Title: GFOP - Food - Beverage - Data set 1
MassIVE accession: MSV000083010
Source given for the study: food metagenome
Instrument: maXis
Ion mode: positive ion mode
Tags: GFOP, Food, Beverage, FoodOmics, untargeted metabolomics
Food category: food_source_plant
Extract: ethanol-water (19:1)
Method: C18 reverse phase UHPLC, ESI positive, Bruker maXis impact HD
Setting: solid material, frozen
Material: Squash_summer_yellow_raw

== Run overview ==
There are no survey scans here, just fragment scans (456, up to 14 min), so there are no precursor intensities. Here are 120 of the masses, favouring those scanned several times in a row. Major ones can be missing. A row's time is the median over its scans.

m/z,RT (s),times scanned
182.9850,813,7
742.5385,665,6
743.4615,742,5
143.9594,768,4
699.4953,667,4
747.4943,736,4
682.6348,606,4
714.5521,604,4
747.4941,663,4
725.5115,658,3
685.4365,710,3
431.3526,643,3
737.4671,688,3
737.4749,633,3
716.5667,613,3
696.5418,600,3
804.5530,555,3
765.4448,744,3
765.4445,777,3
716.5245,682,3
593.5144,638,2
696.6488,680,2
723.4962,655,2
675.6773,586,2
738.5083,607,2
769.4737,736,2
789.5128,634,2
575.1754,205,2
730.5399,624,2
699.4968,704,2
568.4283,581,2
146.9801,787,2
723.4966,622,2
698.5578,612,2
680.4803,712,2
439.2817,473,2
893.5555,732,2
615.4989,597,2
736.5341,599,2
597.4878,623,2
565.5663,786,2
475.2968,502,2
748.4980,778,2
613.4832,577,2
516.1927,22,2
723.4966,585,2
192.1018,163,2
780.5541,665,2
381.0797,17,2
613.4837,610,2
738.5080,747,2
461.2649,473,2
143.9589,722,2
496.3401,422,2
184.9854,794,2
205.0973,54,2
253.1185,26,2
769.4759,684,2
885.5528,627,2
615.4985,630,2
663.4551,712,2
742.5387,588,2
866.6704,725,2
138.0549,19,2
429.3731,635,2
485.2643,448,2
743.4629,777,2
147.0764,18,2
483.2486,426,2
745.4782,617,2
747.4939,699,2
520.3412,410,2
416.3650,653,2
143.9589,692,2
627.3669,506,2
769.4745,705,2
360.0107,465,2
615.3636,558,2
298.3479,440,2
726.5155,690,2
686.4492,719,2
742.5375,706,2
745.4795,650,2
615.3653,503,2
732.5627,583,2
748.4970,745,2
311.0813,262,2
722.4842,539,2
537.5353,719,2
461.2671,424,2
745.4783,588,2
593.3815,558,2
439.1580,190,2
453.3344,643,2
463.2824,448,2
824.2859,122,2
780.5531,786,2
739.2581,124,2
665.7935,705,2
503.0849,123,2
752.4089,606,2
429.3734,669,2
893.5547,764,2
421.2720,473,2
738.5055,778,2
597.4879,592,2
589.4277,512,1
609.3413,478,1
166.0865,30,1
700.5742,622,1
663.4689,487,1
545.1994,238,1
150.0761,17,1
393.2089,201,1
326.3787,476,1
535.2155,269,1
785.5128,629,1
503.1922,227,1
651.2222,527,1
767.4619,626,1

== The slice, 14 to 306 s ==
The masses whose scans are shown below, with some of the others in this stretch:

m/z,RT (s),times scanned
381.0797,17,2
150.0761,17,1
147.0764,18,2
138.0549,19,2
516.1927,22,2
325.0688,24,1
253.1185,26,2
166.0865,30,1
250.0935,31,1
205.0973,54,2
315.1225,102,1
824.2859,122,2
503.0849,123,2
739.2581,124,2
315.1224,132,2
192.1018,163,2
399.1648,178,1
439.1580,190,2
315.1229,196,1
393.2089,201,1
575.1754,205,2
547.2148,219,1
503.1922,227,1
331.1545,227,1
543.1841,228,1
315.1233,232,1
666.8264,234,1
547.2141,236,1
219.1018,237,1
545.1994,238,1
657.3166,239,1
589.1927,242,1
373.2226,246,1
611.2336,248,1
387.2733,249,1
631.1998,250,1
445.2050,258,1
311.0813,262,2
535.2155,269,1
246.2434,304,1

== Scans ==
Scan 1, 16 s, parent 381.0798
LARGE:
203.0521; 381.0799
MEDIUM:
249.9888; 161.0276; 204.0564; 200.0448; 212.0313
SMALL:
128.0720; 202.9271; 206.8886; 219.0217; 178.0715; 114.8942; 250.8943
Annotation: Composition C15H18NaO10+; not identified further. This scan alone may not settle the call. Estimated probability 0.91.
Fragment ions: m/z 381.0799 C15H18NaO10+ precursor; m/z 203.0521 C6H12NaO6+

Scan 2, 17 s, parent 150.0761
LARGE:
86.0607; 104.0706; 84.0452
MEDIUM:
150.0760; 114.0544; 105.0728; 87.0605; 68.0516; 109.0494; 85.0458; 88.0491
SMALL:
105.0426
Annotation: Ion C5H12NO4+, likely [M+H]+ of C5H11NO4; structure open. Estimated probability 0.97. Likely class: Carboxylic acids and derivatives.
Ranked candidates for C5H11NO4 [M+H]+: 3-hydroxy-2-(2-hydroxyethylamino)propanoic acid, O=C(O)C(CO)NCCO (26%); 2-[[(2R)-1,1-dihydroxypropan-2-yl]amino]acetic acid, CC(NCC(=O)O)C(O)O (11%); 2-amino-4,4-dihydroxy-3-methylbutanoic acid, CC(C(O)O)C(N)C(=O)O (10%); NC(CC(O)CO)C(=O)O (6%); not listed (47%)
Fragment ions: m/z 150.0760 C5H12NO4+ precursor; m/z 114.0544 C5H8NO2+ loss of 2 H2O; m/z 109.0494 C3H9O4+ loss of C2H3N; m/z 104.0706 C4H10NO2+ loss of CH2O2; m/z 86.0607 C4H8NO+ loss of CH2O2 + H2O; m/z 84.0452 C4H6NO+

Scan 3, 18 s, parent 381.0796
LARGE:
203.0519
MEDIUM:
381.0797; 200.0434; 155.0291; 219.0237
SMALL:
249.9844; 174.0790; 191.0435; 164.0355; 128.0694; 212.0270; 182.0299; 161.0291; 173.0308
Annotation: Composition C15H18NaO10+; not identified further. This scan alone may not settle the call. Estimated probability 0.91.
Fragment ions: m/z 381.0797 C15H18NaO10+ precursor; m/z 203.0519 C6H12NaO6+

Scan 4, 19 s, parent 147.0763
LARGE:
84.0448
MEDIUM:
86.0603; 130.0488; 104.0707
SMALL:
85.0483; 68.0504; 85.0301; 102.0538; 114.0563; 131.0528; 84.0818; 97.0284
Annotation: Likely Glutamine, NC(=O)CCC(N)C(=O)O (C5H10N2O3, [M+H]+). Estimated probability 0.86. Likely class: Carboxylic acids and derivatives.
Ranked candidates for C5H10N2O3 [M+H]+: Glutamine, NC(=O)CCC(N)C(=O)O (86%); not listed (14%)
Fragment ions: m/z 104.0707 C4H10NO2+ loss of HNCO; m/z 86.0603 C4H8NO+ loss of CH3NO2; m/z 84.0448 C4H6NO+ loss of CH5NO2; m/z 68.0504 C4H6N+ loss of CH5NO3

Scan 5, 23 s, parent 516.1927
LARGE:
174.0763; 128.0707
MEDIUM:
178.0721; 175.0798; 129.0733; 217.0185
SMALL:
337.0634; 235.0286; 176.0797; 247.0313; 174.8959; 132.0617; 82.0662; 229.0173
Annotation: Small ions: 174.0763 C7H12NO4+, 128.0707 C6H10NO2+. No confident formula. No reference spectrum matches.

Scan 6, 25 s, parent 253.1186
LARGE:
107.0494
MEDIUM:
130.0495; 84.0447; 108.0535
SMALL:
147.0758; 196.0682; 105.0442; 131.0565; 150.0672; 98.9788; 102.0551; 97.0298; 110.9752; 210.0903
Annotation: Tentatively NC(CCC(=O)NCc1ccccc1O)C(=O)O or a related isomer (C12H16N2O4, [M+H]+). Estimated probability 0.51.
Fragment ions: m/z 130.0495 C5H8NO3+; m/z 107.0494 C7H7O+; m/z 84.0447 C4H6NO+

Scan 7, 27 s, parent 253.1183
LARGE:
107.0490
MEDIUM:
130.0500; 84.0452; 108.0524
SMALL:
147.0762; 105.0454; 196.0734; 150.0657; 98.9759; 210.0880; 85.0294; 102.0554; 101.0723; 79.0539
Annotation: Tentatively NC(CCC(=O)NCc1ccccc1O)C(=O)O or a related isomer (C12H16N2O4, [M+H]+). Estimated probability 0.51.
Fragment ions: m/z 130.0500 C5H8NO3+; m/z 107.0490 C7H7O+; m/z 84.0452 C4H6NO+

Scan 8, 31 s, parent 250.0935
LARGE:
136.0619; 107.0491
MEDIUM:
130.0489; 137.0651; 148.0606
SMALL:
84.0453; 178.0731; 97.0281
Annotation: Composition C10H12N5O3+; not identified further. Another ion of the same compound would help confirm this. Estimated probability 0.91.
Fragment ions: m/z 136.0619 C5H6N5+; m/z 107.0491 C7H7O+

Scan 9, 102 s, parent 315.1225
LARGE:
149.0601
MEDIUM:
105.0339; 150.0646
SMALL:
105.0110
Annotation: Tentatively Diethylene glycol dibenzoate, O=C(OCCOCCOC(=O)c1ccccc1)c1ccccc1 (C18H18O5, [M+H]+). Estimated probability 0.69.
Ranked candidates for C18H18O5 [M+H]+: Diethylene glycol dibenzoate, O=C(OCCOCCOC(=O)c1ccccc1)c1ccccc1 (69%); not listed (31%)
Fragment ions: m/z 149.0601 C9H9O2+; m/z 105.0339 C7H5O+

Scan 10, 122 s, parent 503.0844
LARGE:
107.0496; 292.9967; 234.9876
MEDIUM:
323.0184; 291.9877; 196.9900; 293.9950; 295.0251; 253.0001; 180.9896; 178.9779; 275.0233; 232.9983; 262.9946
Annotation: Small ions: 107.0496 C7H7O+. No confident formula. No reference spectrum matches.

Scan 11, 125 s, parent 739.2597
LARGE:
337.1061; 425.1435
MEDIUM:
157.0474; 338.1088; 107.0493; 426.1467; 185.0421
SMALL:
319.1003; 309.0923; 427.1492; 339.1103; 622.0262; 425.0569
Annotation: Tentative composition C29H44N6NaO13S+. Another ion of the same compound would help confirm this. Estimated probability 0.61.
Fragment ions: m/z 107.0493 C7H7O+

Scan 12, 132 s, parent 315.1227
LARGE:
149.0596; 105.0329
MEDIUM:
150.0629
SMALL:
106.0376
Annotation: Tentatively Diethylene glycol dibenzoate, O=C(OCCOCCOC(=O)c1ccccc1)c1ccccc1 (C18H18O5, [M+H]+). Estimated probability 0.69.
Ranked candidates for C18H18O5 [M+H]+: Diethylene glycol dibenzoate, O=C(OCCOCCOC(=O)c1ccccc1)c1ccccc1 (69%); not listed (31%)
Fragment ions: m/z 149.0596 C9H9O2+; m/z 105.0329 C7H5O+

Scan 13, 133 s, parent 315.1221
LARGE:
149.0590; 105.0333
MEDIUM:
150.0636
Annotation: Likely Diethylene glycol dibenzoate, O=C(OCCOCCOC(=O)c1ccccc1)c1ccccc1 (C18H18O5, [M+H]+). This scan alone may not settle the call. Estimated probability 0.73.
Ranked candidates for C18H18O5 [M+H]+: Diethylene glycol dibenzoate, O=C(OCCOCCOC(=O)c1ccccc1)c1ccccc1 (73%); not listed (27%)
Fragment ions: m/z 149.0590 C9H9O2+; m/z 105.0333 C7H5O+ benzoyl

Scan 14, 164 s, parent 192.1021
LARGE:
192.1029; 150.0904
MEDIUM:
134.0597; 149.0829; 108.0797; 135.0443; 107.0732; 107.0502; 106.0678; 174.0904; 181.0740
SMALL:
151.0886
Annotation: Composition C11H14NO2+; not identified further. This scan alone may not settle the call. Estimated probability 0.98.
Fragment ions: m/z 192.1029 C11H14NO2+ precursor; m/z 149.0829 C9H11NO+•; m/z 135.0443 C8H7O2+ loss of C3H7N; m/z 134.0597 C8H8NO+ loss of C3H6O; m/z 107.0732 C7H9N+•; m/z 107.0502 C7H7O+ loss of C4H7NO

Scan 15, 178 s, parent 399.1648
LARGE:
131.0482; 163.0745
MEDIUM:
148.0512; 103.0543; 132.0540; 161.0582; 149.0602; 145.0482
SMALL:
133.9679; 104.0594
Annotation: Tentative composition C19H27O9+. This scan alone may not settle the call.

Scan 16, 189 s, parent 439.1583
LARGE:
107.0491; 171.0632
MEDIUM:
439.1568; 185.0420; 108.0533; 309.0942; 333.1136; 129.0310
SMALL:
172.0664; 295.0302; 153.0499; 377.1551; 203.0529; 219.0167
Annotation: Ion C19H28NaO10+, likely [M+Na]+ of C19H28O10; structure open. Estimated probability 0.99. Likely class: Organooxygen compounds.
Fragment ions: m/z 439.1568 C19H28NaO10+ precursor; m/z 309.0942 C13H18NaO7+; m/z 185.0420 C6H10NaO5+; m/z 171.0632 C6H12NaO4+; m/z 129.0310 C7H6NaO+; m/z 107.0491 C7H7O+

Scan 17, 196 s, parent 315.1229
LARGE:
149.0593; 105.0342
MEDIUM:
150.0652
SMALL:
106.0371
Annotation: Tentatively Diethylene glycol dibenzoate, O=C(OCCOCCOC(=O)c1ccccc1)c1ccccc1 (C18H18O5, [M+H]+). Estimated probability 0.69.
Ranked candidates for C18H18O5 [M+H]+: Diethylene glycol dibenzoate, O=C(OCCOCCOC(=O)c1ccccc1)c1ccccc1 (69%); not listed (31%)
Fragment ions: m/z 149.0593 C9H9O2+; m/z 105.0342 C7H5O+

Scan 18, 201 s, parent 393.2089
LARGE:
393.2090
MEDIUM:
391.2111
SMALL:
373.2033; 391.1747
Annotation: Tentative composition C16H34NaO9+. Another ion of the same compound would help confirm this.

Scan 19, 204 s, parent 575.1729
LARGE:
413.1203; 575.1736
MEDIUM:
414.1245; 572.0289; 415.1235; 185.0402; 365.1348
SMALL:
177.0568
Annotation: Ion C26H32NaO13+, likely [M+Na]+ of C26H32O13; structure open. Estimated probability 0.99.
Fragment ions: m/z 575.1736 C26H32NaO13+ precursor; m/z 413.1203 C20H22NaO8+

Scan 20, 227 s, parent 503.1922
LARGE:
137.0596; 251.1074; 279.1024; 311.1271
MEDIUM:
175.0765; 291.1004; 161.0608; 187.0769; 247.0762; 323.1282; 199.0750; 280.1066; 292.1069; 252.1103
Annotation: Ion C26H31O10+, likely [M+H-H2O]+ of C26H32O11; structure open. This scan alone may not settle the call. Estimated probability 0.81.
Fragment ions: m/z 323.1282 C20H19O4+; m/z 311.1271 C19H19O4+; m/z 279.1024 C18H15O3+; m/z 251.1074 C17H15O2+; m/z 247.0762 C17H11O2+; m/z 199.0750 C13H11O2+; m/z 175.0765 C11H11O2+; m/z 161.0608 C10H9O2+; m/z 137.0596 C8H9O2+

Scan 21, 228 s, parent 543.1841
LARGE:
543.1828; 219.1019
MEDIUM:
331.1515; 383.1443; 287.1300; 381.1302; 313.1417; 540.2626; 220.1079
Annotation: Ion C26H32NaO11+, likely [M+Na]+ of C26H32O11; structure open. Estimated probability 0.95.
Fragment ions: m/z 543.1828 C26H32NaO11+ precursor; m/z 381.1302 C20H22NaO6+; m/z 331.1515 C17H24NaO5+; m/z 313.1417 C17H22NaO4+; m/z 219.1019 C13H15O3+

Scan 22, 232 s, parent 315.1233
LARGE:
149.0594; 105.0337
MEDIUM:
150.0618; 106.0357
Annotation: Tentatively Diethylene glycol dibenzoate, O=C(OCCOCCOC(=O)c1ccccc1)c1ccccc1 (C18H18O5, [M+H]+). Estimated probability 0.69.
Ranked candidates for C18H18O5 [M+H]+: Diethylene glycol dibenzoate, O=C(OCCOCCOC(=O)c1ccccc1)c1ccccc1 (69%); not listed (31%)
Fragment ions: m/z 149.0594 C9H9O2+; m/z 105.0337 C7H5O+

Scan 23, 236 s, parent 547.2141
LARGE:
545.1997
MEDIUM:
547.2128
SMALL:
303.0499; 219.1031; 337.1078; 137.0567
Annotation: Tentative composition C26H36NaO11+. This scan alone may not settle the call.

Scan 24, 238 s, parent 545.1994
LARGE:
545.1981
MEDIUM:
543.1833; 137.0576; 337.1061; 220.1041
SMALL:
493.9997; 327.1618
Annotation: Tentative composition C26H34NaO11+.

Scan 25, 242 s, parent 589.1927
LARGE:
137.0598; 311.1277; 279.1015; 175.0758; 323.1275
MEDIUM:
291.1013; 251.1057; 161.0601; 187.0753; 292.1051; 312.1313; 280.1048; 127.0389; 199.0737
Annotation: Composition C29H33O13+; not identified further. Estimated probability 0.99.
Fragment ions: m/z 323.1275 C20H19O4+; m/z 311.1277 C19H19O4+; m/z 291.1013 C19H15O3+; m/z 279.1015 C18H15O3+; m/z 187.0753 C12H11O2+; m/z 175.0758 C11H11O2+; m/z 161.0601 C10H9O2+; m/z 137.0598 C8H9O2+; m/z 127.0389 C6H7O3+

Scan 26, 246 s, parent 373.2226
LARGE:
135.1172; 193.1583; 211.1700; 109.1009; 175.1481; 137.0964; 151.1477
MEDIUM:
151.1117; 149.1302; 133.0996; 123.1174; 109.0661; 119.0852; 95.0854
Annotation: Ion C19H33O7+, likely [M+H]+ of C19H32O7; structure open. Estimated probability 0.96.
Ranked candidates for C19H32O7 [M+H]+: CC1=CC(=O)CC(C)(C)C1CCC(C)OC1OC(CO)C(O)C(O)C1O (12%); not listed (88%)
Fragment ions: m/z 211.1700 C13H23O2+; m/z 193.1583 C13H21O+; m/z 175.1481 C13H19+; m/z 151.1477 C11H19+; m/z 151.1117 C10H15O+; m/z 137.0964 C9H13O+; m/z 135.1172 C10H15+; m/z 123.1174 C9H15+; m/z 119.0852 C9H11+; m/z 109.1009 C8H13+; m/z 95.0854 C7H11+

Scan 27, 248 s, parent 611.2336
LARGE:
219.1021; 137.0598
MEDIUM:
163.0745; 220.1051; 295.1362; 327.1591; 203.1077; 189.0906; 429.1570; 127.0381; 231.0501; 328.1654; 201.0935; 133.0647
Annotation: Ion C29H39O14+, likely [M+H]+ of C29H38O14; structure open. Estimated probability 0.97.
Ranked candidates for C29H38O14 [M+H]+: COc1cc(CC(CO)C(COC2OC(COC(=O)CC(=O)O)C(O)C(O)C2O)Cc2ccc(O)c(OC)c2)ccc1O (in silico) (17%); not listed (83%)
Fragment ions: m/z 327.1591 C20H23O4+; m/z 231.0501 C9H11O7+; m/z 219.1021 C13H15O3+; m/z 203.1077 C13H15O2+; m/z 189.0906 C12H13O2+; m/z 137.0598 C8H9O2+; m/z 133.0647 C9H9O+

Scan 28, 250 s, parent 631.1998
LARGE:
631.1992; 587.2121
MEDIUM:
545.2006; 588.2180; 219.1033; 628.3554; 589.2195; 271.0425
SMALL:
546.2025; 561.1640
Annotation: Ion C29H36NaO14+, likely [M+Na]+ of C29H36O14; structure open. Another ion of the same compound would help confirm this. Estimated probability 0.89.
Fragment ions: m/z 631.1992 C29H36NaO14+ precursor; m/z 587.2121 C28H36NaO12+ loss of CO2; m/z 545.2006 C26H34NaO11+ loss of C3H2O3; m/z 271.0425 C9H12NaO8+

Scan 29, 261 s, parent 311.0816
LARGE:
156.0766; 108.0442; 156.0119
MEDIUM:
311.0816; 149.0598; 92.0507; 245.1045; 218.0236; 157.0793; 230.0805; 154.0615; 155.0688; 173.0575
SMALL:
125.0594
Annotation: Likely Sulfadimethoxine, COc1cc(NS(=O)(=O)c2ccc(N)cc2)nc(OC)n1 (C12H14N4O4S, [M+H]+). Estimated probability 0.78.
Ranked candidates for C12H14N4O4S [M+H]+: Sulfadimethoxine, COc1cc(NS(=O)(=O)c2ccc(N)cc2)nc(OC)n1 (78%); sulphamoprine, COc1cc(OC)nc(NS(=O)(=O)c2ccc(N)cc2)n1 (9%); Sulfadoxine, COc1ncnc(NS(=O)(=O)c2ccc(N)cc2)c1OC (5%); not listed (8%)
Fragment ions: m/z 311.0816 C12H15N4O4S+ precursor; m/z 245.1045 C12H13N4O2+ loss of H2O2S; m/z 218.0236 C6H8N3O4S+ loss of C6H7N; m/z 156.0766 C6H10N3O2+; m/z 156.0119 C6H6NO2S+; m/z 154.0615 C6H8N3O2+; m/z 149.0598 C9H9O2+; m/z 108.0442 C6H6NO+

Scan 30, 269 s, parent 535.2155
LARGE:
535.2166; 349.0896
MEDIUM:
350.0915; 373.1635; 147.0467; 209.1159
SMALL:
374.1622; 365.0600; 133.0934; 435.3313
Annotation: Composition C25H36NaO11+; not identified further. Estimated probability 0.97.
Fragment ions: m/z 535.2166 C25H36NaO11+ precursor; m/z 373.1635 C19H26NaO6+; m/z 349.0896 C15H18NaO8+; m/z 209.1159 C10H18NaO3+

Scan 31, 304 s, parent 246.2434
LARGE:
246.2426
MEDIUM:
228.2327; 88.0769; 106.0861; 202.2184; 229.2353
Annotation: Composition C14H32NO2+; not identified further. This scan alone may not settle the call. Estimated probability 0.98.
Fragment ions: m/z 246.2426 C14H32NO2+ precursor; m/z 228.2327 C14H30NO+ loss of H2O

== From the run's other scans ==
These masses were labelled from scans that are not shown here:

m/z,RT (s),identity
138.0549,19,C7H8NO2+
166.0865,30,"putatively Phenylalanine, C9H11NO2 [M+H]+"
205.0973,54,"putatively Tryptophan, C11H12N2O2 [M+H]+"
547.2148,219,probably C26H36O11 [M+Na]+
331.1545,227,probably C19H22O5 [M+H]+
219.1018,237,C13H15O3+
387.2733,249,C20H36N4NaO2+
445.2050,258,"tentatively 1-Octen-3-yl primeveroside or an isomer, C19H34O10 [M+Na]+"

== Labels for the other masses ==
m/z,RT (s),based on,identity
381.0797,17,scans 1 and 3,probably C15H18NaO10+
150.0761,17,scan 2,probably C5H11NO4 [M+H]+
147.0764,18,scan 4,"likely Glutamine, C5H10N2O3 [M+H]+"
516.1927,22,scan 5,unassigned
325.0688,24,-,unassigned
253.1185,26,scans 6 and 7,"tentatively NC(CCC(=O)NCc1ccccc1O)C(=O)O or an isomer, C12H16N2O4 [M+H]+"
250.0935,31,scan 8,probably C10H12N5O3+
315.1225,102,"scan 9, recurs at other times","tentatively Diethylene glycol dibenzoate, C18H18O5 [M+H]+, usually a lab contaminant (perhaps background, or a peak's tail)"
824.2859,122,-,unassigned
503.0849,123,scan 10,unassigned
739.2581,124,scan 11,tentatively C29H44N6NaO13S+
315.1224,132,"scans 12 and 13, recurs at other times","likely Diethylene glycol dibenzoate, C18H18O5 [M+H]+, usually a lab contaminant (perhaps background, or a peak's tail)"
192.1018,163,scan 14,probably C11H14NO2+
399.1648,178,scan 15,tentatively C19H27O9+
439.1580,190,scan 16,probably C19H28O10 [M+Na]+
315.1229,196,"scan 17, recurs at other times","tentatively Diethylene glycol dibenzoate, C18H18O5 [M+H]+, usually a lab contaminant (perhaps background, or a peak's tail)"
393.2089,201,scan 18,tentatively C16H34NaO9+
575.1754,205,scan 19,probably C26H32O13 [M+Na]+
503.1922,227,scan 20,probably C26H32O11 [M+H-H2O]+
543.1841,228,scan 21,probably C26H32O11 [M+Na]+
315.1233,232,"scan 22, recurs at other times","tentatively Diethylene glycol dibenzoate, C18H18O5 [M+H]+, usually a lab contaminant (perhaps background, or a peak's tail)"
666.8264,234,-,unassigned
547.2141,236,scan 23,tentatively C26H36NaO11+
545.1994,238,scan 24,tentatively C26H34NaO11+
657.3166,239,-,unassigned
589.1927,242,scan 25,C29H33O13+
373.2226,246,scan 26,probably C19H32O7 [M+H]+
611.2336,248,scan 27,probably C29H38O14 [M+H]+
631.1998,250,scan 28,probably C29H36O14 [M+Na]+
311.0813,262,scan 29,"likely Sulfadimethoxine, C12H14N4O4S [M+H]+, often an added standard"
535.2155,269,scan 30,C25H36NaO11+
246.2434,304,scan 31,probably C14H32NO2+